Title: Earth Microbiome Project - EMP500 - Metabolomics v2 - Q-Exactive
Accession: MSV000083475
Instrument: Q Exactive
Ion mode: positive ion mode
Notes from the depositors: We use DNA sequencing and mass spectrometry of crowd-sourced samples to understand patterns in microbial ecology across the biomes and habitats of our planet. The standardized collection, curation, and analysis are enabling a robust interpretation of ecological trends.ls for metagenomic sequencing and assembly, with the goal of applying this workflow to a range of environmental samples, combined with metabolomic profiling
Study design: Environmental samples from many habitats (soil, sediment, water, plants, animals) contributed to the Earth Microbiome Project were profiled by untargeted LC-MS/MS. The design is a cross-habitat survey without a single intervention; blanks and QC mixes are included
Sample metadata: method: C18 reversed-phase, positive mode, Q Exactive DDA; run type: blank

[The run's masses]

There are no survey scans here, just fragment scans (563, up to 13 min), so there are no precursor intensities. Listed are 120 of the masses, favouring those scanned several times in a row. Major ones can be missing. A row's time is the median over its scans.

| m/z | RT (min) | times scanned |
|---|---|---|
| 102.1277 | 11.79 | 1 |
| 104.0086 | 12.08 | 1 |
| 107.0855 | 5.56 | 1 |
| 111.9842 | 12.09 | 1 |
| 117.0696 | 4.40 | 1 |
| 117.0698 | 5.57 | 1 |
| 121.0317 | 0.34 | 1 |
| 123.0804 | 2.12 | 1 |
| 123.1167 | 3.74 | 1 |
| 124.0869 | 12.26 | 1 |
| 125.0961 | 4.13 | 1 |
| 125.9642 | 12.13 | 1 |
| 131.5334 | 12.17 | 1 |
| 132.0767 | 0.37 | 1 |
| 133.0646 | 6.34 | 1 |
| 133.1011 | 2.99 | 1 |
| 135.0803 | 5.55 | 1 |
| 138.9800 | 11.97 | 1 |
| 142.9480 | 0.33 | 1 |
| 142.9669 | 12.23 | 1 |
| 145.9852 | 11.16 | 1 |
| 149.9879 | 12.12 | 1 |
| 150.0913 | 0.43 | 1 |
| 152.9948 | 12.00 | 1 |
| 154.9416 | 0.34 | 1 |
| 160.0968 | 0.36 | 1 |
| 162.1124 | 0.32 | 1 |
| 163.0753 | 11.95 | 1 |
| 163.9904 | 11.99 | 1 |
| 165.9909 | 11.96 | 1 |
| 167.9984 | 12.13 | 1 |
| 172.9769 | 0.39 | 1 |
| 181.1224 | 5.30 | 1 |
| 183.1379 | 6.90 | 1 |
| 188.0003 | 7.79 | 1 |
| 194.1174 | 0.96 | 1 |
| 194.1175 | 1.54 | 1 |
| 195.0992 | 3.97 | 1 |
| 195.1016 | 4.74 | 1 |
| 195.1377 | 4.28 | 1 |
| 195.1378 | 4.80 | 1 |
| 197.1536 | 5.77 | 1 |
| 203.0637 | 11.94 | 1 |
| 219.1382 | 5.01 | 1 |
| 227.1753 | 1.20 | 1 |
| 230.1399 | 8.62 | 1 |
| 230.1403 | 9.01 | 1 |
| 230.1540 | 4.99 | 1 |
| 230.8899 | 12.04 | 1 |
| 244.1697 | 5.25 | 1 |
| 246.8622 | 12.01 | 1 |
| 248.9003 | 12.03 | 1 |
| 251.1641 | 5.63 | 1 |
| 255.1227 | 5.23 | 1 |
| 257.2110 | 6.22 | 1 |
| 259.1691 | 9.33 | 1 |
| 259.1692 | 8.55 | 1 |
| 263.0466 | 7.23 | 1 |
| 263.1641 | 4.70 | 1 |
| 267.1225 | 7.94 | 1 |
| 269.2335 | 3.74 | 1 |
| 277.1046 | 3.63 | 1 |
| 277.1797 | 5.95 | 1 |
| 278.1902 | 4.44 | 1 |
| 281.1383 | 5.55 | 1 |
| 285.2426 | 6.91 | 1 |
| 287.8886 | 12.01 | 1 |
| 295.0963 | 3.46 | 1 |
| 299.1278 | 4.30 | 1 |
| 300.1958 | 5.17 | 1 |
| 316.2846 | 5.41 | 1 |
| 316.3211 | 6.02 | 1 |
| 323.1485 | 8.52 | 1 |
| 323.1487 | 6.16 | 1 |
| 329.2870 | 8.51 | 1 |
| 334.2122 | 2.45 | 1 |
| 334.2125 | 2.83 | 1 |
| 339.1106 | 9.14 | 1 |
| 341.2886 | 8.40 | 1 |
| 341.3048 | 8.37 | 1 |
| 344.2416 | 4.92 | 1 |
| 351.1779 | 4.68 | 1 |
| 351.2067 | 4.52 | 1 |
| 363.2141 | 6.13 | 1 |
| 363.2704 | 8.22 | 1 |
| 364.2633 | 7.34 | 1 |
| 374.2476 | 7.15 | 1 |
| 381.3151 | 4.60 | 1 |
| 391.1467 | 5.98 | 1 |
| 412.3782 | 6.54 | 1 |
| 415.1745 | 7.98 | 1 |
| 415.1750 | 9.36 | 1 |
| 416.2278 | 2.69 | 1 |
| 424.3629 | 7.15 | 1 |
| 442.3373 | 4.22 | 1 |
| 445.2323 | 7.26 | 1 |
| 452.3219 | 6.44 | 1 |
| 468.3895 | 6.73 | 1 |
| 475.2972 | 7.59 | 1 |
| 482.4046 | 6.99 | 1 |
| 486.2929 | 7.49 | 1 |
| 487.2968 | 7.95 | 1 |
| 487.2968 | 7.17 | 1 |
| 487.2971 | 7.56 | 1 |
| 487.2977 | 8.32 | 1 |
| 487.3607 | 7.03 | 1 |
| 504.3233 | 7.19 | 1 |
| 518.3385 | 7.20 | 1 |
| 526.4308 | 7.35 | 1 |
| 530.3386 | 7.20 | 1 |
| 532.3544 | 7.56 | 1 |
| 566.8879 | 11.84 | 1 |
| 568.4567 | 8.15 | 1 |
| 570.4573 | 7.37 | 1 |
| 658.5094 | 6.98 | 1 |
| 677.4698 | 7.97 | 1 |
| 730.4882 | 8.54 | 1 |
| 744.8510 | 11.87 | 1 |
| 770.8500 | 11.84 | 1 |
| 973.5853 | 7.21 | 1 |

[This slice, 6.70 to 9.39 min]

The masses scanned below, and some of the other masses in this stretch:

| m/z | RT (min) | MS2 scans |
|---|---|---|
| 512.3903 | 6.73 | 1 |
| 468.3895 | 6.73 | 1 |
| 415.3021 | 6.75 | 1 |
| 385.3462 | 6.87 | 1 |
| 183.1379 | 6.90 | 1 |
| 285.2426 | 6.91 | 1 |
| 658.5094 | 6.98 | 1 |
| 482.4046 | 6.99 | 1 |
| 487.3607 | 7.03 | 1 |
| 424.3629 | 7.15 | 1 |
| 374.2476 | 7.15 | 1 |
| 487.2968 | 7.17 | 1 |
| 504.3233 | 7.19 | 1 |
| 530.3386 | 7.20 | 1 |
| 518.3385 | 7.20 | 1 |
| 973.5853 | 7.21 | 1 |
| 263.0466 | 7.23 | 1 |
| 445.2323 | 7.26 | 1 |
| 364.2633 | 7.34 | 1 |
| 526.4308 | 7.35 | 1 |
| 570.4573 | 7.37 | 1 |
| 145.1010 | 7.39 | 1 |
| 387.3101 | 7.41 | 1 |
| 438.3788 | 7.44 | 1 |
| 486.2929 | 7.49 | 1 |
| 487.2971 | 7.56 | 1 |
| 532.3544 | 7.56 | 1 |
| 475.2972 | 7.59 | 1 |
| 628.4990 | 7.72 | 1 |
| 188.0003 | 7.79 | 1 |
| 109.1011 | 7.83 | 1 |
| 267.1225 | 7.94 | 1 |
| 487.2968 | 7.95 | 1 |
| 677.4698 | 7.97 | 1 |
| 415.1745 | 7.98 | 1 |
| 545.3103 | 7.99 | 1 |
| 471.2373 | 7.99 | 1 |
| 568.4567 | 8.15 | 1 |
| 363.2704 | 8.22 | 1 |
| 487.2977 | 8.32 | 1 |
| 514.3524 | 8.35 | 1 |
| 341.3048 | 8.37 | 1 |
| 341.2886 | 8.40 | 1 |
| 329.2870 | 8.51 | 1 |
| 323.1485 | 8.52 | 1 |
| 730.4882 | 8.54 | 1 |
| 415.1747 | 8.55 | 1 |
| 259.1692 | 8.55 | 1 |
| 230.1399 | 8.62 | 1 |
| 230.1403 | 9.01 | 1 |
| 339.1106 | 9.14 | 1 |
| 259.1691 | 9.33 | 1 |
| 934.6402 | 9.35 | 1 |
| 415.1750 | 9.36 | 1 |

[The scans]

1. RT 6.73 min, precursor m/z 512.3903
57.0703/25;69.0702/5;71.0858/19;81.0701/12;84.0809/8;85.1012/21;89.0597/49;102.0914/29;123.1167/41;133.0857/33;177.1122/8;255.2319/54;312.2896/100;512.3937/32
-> Low-mass fragments fit 133.0857 C6H13O3+, 123.1167 C9H15+, 102.0914 C5H12NO+, 89.0597 C4H9O2+, 85.1012 C6H13+, 84.0809 C5H10N+, 81.0701 C6H9+, 71.0858 C5H11+, 69.0702 C5H9+, 57.0703 C4H9+.

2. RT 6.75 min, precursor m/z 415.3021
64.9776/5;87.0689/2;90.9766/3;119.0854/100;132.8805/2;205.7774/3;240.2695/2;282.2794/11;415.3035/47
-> Low-mass fragments fit 119.0854 C9H11+.

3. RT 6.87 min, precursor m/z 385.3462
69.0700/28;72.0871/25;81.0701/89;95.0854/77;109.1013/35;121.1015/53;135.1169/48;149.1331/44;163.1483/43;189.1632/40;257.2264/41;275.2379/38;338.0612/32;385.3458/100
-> The ion is C27H45O+. Class: Steroids and steroid derivatives.
Peak formulas, by exact mass: 385.3458 precursor | 257.2264 C19H29+ | 189.1632 C14H21+ | 163.1483 C12H19+ | 149.1331 C11H17+ | 135.1169 C10H15+ | 121.1015 C9H13+ | 109.1013 C8H13+ | 95.0854 C7H11+ | 81.0701 C6H9+ | 69.0700 C5H9+

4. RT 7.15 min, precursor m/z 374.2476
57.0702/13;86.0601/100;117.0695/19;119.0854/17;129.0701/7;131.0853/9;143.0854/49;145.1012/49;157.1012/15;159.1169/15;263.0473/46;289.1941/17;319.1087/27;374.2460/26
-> The ion is C26H32NO+.
Peak formulas, by exact mass: 374.2460 precursor | 289.1941 C22H25+ (C4H7NO lost) | 159.1169 C12H15+ | 157.1012 C12H13+ | 145.1012 C11H13+ | 143.0854 C11H11+ | 131.0853 C10H11+ | 129.0701 C10H9+ | 119.0854 C9H11+ | 117.0695 C9H9+ | 86.0601 C4H8NO+ | 57.0702 C4H9+

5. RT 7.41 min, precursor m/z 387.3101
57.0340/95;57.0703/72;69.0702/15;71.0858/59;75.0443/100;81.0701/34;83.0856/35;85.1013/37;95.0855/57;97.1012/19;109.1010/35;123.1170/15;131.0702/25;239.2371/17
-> C22H43O5+; most likely C22H42O5 as [M+H]+. No structure assigned. Class: Glycerolipids.
Peak formulas, by exact mass: 239.2371 C16H31O+ | 131.0702 C6H11O3+ | 123.1170 C9H15+ | 109.1010 C8H13+ | 97.1012 C7H13+ | 95.0855 C7H11+ | 85.1013 C6H13+ | 83.0856 C6H11+ | 81.0701 C6H9+ | 75.0443 C3H7O2+ | 71.0858 C5H11+ | 69.0702 C5H9+ | 57.0703 C4H9+ | 57.0340 C3H5O+

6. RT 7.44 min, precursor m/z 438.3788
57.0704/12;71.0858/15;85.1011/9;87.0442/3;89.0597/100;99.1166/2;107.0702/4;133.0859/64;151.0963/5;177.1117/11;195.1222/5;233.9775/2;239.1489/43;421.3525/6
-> C23H52NO6+; most likely C23H48O6 as [M+NH4]+. No structure assigned. Class: Organooxygen compounds.
Structure candidates for C23H48O6 [M+NH4]+, most likely first: 2-[2-[2-[2-(2-tridecoxyethoxy)ethoxy]ethoxy]ethoxy]ethanol, CCCCCCCCCCCCCOCCOCCOCCOCCOCCO, p=0.13 | CCCCCCCCCCCC(C)OCCOCCOCCOCCOCCO (in silico), p=0.08 | CCCCCCCC(CCCCC)OCCOCCOCCOCCOCCO, p=0.03 | not listed, p=0.76
Peak formulas, by exact mass: 421.3525 C23H49O6+ (NH3 lost) | 239.1489 C10H23O6+ | 195.1222 C8H19O5+ | 151.0963 C6H15O4+ | 85.1011 C6H13+ | 71.0858 C5H11+ | 57.0704 C4H9+

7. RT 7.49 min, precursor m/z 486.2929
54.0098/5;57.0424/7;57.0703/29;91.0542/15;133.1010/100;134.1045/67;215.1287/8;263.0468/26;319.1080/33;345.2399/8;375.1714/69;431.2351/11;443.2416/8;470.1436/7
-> Best ion formula, uncertain: C29H41O6+. What was isolated is the M+1 isotope of that ion.

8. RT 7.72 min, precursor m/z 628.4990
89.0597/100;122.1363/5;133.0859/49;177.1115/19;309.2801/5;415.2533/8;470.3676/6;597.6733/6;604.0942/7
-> [M+NH4]+ of C32H66O10; a weak lead is CCCCCCCCCCCCCCOCCOCCOCCOCCOCCOCCOCCOCCOCCO or something close to it. Class: Organooxygen compounds.
Peak formulas, by exact mass: 415.2533 C18H39O10+ | 177.1115 C8H17O4+ | 133.0859 C6H13O3+ | 89.0597 C4H9O2+

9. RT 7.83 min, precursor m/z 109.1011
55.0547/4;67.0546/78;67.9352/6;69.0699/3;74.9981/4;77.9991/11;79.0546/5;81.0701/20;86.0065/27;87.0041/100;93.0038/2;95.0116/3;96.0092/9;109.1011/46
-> The ion is C8H13+. This scan alone may not settle the call.

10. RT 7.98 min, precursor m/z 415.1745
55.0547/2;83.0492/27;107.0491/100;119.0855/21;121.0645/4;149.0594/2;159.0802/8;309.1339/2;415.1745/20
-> Best ion formula, uncertain: C23H27O7+. This scan alone may not settle the call.
Peak formulas, by exact mass: 415.1745 precursor | 159.0802 C11H11O+ | 119.0855 C9H11+ | 107.0491 C7H7O+ | 83.0492 C5H7O+

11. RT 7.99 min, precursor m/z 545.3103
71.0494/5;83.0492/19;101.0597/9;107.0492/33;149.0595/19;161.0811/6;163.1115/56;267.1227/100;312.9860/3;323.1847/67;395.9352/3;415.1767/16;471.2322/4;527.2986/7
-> Likely CC(C)(C)c1cc(CCC(=O)OCC(CO)(CO)COC(=O)CCc2ccc(O)c(C(C)(C)C)c2)ccc1O (C31H44O8, [M+H]+). Class: Benzene and substituted derivatives.
Structure candidates for C31H44O8 [M+H]+, most likely first: CC(C)(C)c1cc(CCC(=O)OCC(CO)(CO)COC(=O)CCc2ccc(O)c(C(C)(C)C)c2)ccc1O, p=0.72 | not listed, p=0.28
Peak formulas, by exact mass: 323.1847 C18H27O5+ (piece *CC(CO)(CO)COC(=O)CCc1ccc(O)c(C(C)(C)C)c1) | 267.1227 C14H19O5+ | 163.1115 C11H15O+ (piece *Cc1ccc(O)c(C(C)(C)C)c1) | 161.0811 C7H13O4+ | 149.0595 C9H9O2+ | 107.0492 C7H7O+ hydroxybenzyl | 101.0597 C5H9O2+ | 83.0492 C5H7O+ | 71.0494 C4H7O+

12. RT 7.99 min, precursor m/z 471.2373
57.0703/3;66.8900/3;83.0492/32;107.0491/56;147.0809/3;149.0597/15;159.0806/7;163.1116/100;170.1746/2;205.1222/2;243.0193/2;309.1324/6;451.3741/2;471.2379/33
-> The ion is C27H35O7+. This scan alone may not settle the call.
Peak formulas, by exact mass: 471.2379 precursor | 309.1324 C16H21O6+ | 163.1116 C11H15O+ | 159.0806 C11H11O+ | 149.0597 C9H9O2+ | 107.0491 C7H7O+ | 83.0492 C5H7O+

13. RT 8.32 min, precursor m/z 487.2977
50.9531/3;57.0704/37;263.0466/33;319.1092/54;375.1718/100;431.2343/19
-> Tentatively CC(C)(C)c1cc2c(c(C(C)(C)C)c1)OP(=O)(O)Oc1c(cc(C(C)(C)C)cc1C(C)(C)C)C2 (C29H43O4P, [M+H]+). Class: Organic phosphoric acids and derivatives.
Structure candidates for C29H43O4P [M+H]+, most likely first: CC(C)(C)c1cc2c(c(C(C)(C)C)c1)OP(=O)(O)Oc1c(cc(C(C)(C)C)cc1C(C)(C)C)C2, p=0.54 | CC(C)(C)c1ccc2c(C(C)(C)C)c1Cc1c(C(C)(C)C)ccc(c1C(C)(C)C)OP(=O)(O)O2, p=0.04 | COP1(=O)Oc2c(cc(C(C)(C)C)cc2C(C)(C)C)-c2cc(C(C)(C)C)cc(C(C)(C)C)c2O1, p=0.04 | CC(C)(C)c1cc2c(c(C(C)(C)C)c1)Cc1c(cc(C(C)(C)C)cc1C(C)(C)C)OP(=O)(O)O2, p=0.04 | not listed, p=0.34
Peak formulas, by exact mass: 431.2343 C25H36O4P+ (C4H8 lost) | 375.1718 C21H28O4P+ | 319.1092 C17H20O4P+ | 263.0466 C13H12O4P+ | 57.0704 C4H9+

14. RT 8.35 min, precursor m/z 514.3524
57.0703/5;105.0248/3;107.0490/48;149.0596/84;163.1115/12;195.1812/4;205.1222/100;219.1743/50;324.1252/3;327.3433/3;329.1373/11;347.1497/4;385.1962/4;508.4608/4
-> C31H48NO5+; most likely C31H44O5 as [M+NH4]+. No structure assigned.
Structure candidates for C31H44O5 [M+NH4]+, most likely first: Cc1cc(CCC(=O)O)cc(C(C)(C)C)c1OC(=O)CCc1cc(C(C)(C)C)c(O)c(C(C)(C)C)c1, p=0.15 | not listed, p=0.85
Peak formulas, by exact mass: 219.1743 C15H23O+ | 205.1222 C13H17O2+ | 163.1115 C11H15O+ | 149.0596 C9H9O2+ | 107.0490 C7H7O+ | 57.0703 C4H9+

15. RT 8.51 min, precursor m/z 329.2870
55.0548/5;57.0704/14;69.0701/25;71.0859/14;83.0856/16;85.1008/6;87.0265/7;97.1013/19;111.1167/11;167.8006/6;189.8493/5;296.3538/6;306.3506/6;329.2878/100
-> Low-mass fragments fit 111.1167 C8H15+, 97.1013 C7H13+, 85.1008 C6H13+, 83.0856 C6H11+, 71.0859 C5H11+, 69.0701 C5H9+. Candidate ion formulas, none certain: C20H41OS+, score 0.13.

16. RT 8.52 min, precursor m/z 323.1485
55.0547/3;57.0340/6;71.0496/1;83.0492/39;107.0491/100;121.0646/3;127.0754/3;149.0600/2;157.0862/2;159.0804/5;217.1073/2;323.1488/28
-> Best ion formula, uncertain: C17H23O6+. Possibly formed in the source.
Peak formulas, by exact mass: 323.1488 precursor | 159.0804 C11H11O+ | 107.0491 C7H7O+ | 83.0492 C5H7O+ | 57.0340 C3H5O+

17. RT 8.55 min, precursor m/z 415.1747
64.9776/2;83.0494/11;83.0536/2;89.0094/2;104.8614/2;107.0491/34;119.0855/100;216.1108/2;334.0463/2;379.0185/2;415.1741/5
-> Best ion formula, uncertain: C23H27O7+.
Peak formulas, by exact mass: 415.1741 precursor | 119.0855 C9H11+ | 107.0491 C7H7O+ | 83.0494 C5H7O+

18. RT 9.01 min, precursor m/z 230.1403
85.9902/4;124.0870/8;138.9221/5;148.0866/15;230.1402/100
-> Best ion formula, uncertain: C12H16N5+. This scan alone may not settle the call.
Peak formulas, by exact mass: 230.1402 precursor | 148.0866 C8H10N3+ (C4H6N2 lost) | 124.0870 C6H10N3+

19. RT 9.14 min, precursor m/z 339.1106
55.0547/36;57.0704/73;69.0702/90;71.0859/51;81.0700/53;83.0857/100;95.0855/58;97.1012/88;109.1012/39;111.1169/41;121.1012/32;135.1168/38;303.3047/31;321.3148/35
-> Low-mass fragments fit 135.1168 C10H15+, 121.1012 C9H13+, 111.1169 C8H15+, 109.1012 C8H13+, 97.1012 C7H13+, 95.0855 C7H11+, 83.0857 C6H11+, 81.0700 C6H9+, 71.0859 C5H11+, 69.0702 C5H9+. Candidate ion formulas, none certain: C16H20ClN2O4+, score 0.30.

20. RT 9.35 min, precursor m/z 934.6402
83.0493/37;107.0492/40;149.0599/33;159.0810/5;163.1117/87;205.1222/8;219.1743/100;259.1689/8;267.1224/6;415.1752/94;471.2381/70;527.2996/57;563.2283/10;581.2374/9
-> Tentatively CC(C)(C)c1cc(CCC(=O)OCC(CO)(COC(=O)CCc2cc(C(C)(C)C)c(O)c(C(C)(C)C)c2)COC(=O)CCc2cc(C(C)(C)C)c(O)c(C(C)(C)C)c2)cc(C(C)(C)C)c1O (C56H84O10, [M+NH4]+). Class: Benzene and substituted derivatives.
Structure candidates for C56H84O10 [M+NH4]+, most likely first: CC(C)(C)c1cc(CCC(=O)OCC(CO)(COC(=O)CCc2cc(C(C)(C)C)c(O)c(C(C)(C)C)c2)COC(=O)CCc2cc(C(C)(C)C)c(O)c(C(C)(C)C)c2)cc(C(C)(C)C)c1O, p=0.67 | not listed, p=0.33
Peak formulas, by exact mass: 581.2374 C32H37O10+ | 527.2996 C31H43O7+ | 471.2381 C27H35O7+ | 415.1752 C23H27O7+ | 267.1224 C14H19O5+ | 259.1689 C17H23O2+ | 219.1743 C15H23O+ | 205.1222 C13H17O2+ | 163.1117 C11H15O+ | 159.0810 C11H11O+ | 149.0599 C9H9O2+ | 107.0492 C7H7O+ | 83.0493 C5H7O+

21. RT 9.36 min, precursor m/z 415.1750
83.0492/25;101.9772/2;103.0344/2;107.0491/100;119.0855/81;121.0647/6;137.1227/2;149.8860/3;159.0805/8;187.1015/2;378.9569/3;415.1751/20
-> The ion is C23H27O7+. This scan alone may not settle the call.
Peak formulas, by exact mass: 415.1751 precursor | 159.0805 C11H11O+ | 121.0647 C8H9O+ | 119.0855 C9H11+ | 107.0491 C7H7O+ | 83.0492 C5H7O+

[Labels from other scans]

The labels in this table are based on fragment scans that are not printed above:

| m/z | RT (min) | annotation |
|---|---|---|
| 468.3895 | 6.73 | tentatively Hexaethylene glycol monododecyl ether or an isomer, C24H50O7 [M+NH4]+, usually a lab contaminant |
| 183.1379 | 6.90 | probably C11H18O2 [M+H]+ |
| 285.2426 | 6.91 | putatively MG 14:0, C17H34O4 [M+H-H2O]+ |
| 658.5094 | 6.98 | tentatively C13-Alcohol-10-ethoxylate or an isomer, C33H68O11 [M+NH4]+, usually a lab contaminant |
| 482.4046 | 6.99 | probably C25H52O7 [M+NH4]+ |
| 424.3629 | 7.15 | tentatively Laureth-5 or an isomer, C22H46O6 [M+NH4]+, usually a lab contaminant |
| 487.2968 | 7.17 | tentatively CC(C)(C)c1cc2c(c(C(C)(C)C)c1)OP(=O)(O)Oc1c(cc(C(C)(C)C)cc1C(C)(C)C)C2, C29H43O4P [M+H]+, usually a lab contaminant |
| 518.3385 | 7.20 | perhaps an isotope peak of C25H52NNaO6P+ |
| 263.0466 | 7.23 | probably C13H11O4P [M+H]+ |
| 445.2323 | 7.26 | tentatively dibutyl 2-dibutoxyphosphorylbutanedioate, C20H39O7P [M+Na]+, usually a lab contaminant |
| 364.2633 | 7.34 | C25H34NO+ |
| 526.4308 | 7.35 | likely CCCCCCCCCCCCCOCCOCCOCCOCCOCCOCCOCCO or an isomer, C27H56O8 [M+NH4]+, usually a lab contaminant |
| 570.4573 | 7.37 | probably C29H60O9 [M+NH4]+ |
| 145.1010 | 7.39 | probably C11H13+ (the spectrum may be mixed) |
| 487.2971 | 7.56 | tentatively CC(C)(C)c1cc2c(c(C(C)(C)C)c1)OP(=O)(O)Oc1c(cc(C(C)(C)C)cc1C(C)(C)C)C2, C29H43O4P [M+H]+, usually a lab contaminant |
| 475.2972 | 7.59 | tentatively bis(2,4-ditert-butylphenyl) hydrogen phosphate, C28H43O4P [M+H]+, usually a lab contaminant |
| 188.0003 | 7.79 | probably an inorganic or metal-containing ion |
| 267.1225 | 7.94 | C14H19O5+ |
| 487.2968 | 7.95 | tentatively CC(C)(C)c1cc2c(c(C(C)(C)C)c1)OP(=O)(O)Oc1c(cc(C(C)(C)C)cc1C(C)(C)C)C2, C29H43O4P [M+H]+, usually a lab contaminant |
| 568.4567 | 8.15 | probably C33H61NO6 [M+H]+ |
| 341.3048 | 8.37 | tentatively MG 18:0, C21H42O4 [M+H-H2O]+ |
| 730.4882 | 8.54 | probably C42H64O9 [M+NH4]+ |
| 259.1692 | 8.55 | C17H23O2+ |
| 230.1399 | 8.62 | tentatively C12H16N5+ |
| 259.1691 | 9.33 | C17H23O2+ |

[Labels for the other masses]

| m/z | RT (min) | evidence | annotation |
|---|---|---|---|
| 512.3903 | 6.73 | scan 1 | unlabelled |
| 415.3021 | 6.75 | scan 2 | unlabelled |
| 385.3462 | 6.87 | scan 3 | C27H45O+ |
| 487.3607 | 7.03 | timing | probably [M+Na]+ of the molecule that gives 482.4046 (C25H52O7) |
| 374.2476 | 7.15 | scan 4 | C26H32NO+ |
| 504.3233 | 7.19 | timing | probably [M+NH4]+ of the molecule that gives 487.2968 (C29H43O4P), usually a lab contaminant |
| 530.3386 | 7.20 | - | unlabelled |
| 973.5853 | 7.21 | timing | probably [2M+H]+ of the molecule that gives 487.2968 (C29H43O4P), usually a lab contaminant |
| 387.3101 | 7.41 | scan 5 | probably C22H42O5 [M+H]+ |
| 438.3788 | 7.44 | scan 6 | probably C23H48O6 [M+NH4]+ |
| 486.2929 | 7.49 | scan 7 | perhaps an isotope peak of C29H41O6+ |
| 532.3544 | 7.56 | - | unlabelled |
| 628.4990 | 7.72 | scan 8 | tentatively CCCCCCCCCCCCCCOCCOCCOCCOCCOCCOCCOCCOCCOCCO or an isomer, C32H66O10 [M+NH4]+, usually a lab contaminant |
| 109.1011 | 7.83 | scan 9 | probably C8H13+ |
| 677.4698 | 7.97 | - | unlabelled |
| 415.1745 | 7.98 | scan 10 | tentatively C23H27O7+ |
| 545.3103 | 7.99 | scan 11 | likely CC(C)(C)c1cc(CCC(=O)OCC(CO)(CO)COC(=O)CCc2ccc(O)c(C(C)(C)C)c2)ccc1O, C31H44O8 [M+H]+, usually a lab contaminant |
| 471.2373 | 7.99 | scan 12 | probably C27H35O7+ |
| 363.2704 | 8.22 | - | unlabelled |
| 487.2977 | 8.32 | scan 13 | tentatively CC(C)(C)c1cc2c(c(C(C)(C)C)c1)OP(=O)(O)Oc1c(cc(C(C)(C)C)cc1C(C)(C)C)C2, C29H43O4P [M+H]+, usually a lab contaminant |
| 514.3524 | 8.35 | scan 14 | probably C31H44O5 [M+NH4]+ |
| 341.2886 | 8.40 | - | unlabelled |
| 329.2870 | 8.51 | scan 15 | unlabelled |
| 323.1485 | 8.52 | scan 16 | tentatively C17H23O6+ |
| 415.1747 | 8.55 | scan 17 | tentatively C23H27O7+ |
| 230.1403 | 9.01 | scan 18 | tentatively C12H16N5+ |
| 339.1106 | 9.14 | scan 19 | unlabelled |
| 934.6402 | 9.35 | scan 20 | tentatively CC(C)(C)c1cc(CCC(=O)OCC(CO)(COC(=O)CCc2cc(C(C)(C)C)c(O)c(C(C)(C)C)c2)COC(=O)CCc2cc(C(C)(C)C)c(O)c(C(C)(C)C)c2)cc(C(C)(C)C)c1O, C56H84O10 [M+NH4]+, usually a lab contaminant |
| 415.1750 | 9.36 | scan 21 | probably C23H27O7+ |

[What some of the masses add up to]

- At 6.99 min, 2 masses probably come from one molecule, C25H52O7: 482.4046 [M+NH4]+ and 487.3607 [M+Na]+.
- At 7.17 min, 3 masses probably come from one molecule, tentatively CC(C)(C)c1cc2c(c(C(C)(C)C)c1)OP(=O)(O)Oc1c(cc(C(C)(C)C)cc1C(C)(C)C)C2 (C29H43O4P), usually a lab contaminant: 487.2968 [M+H]+, 504.3233 [M+NH4]+ and 973.5853 [2M+H]+.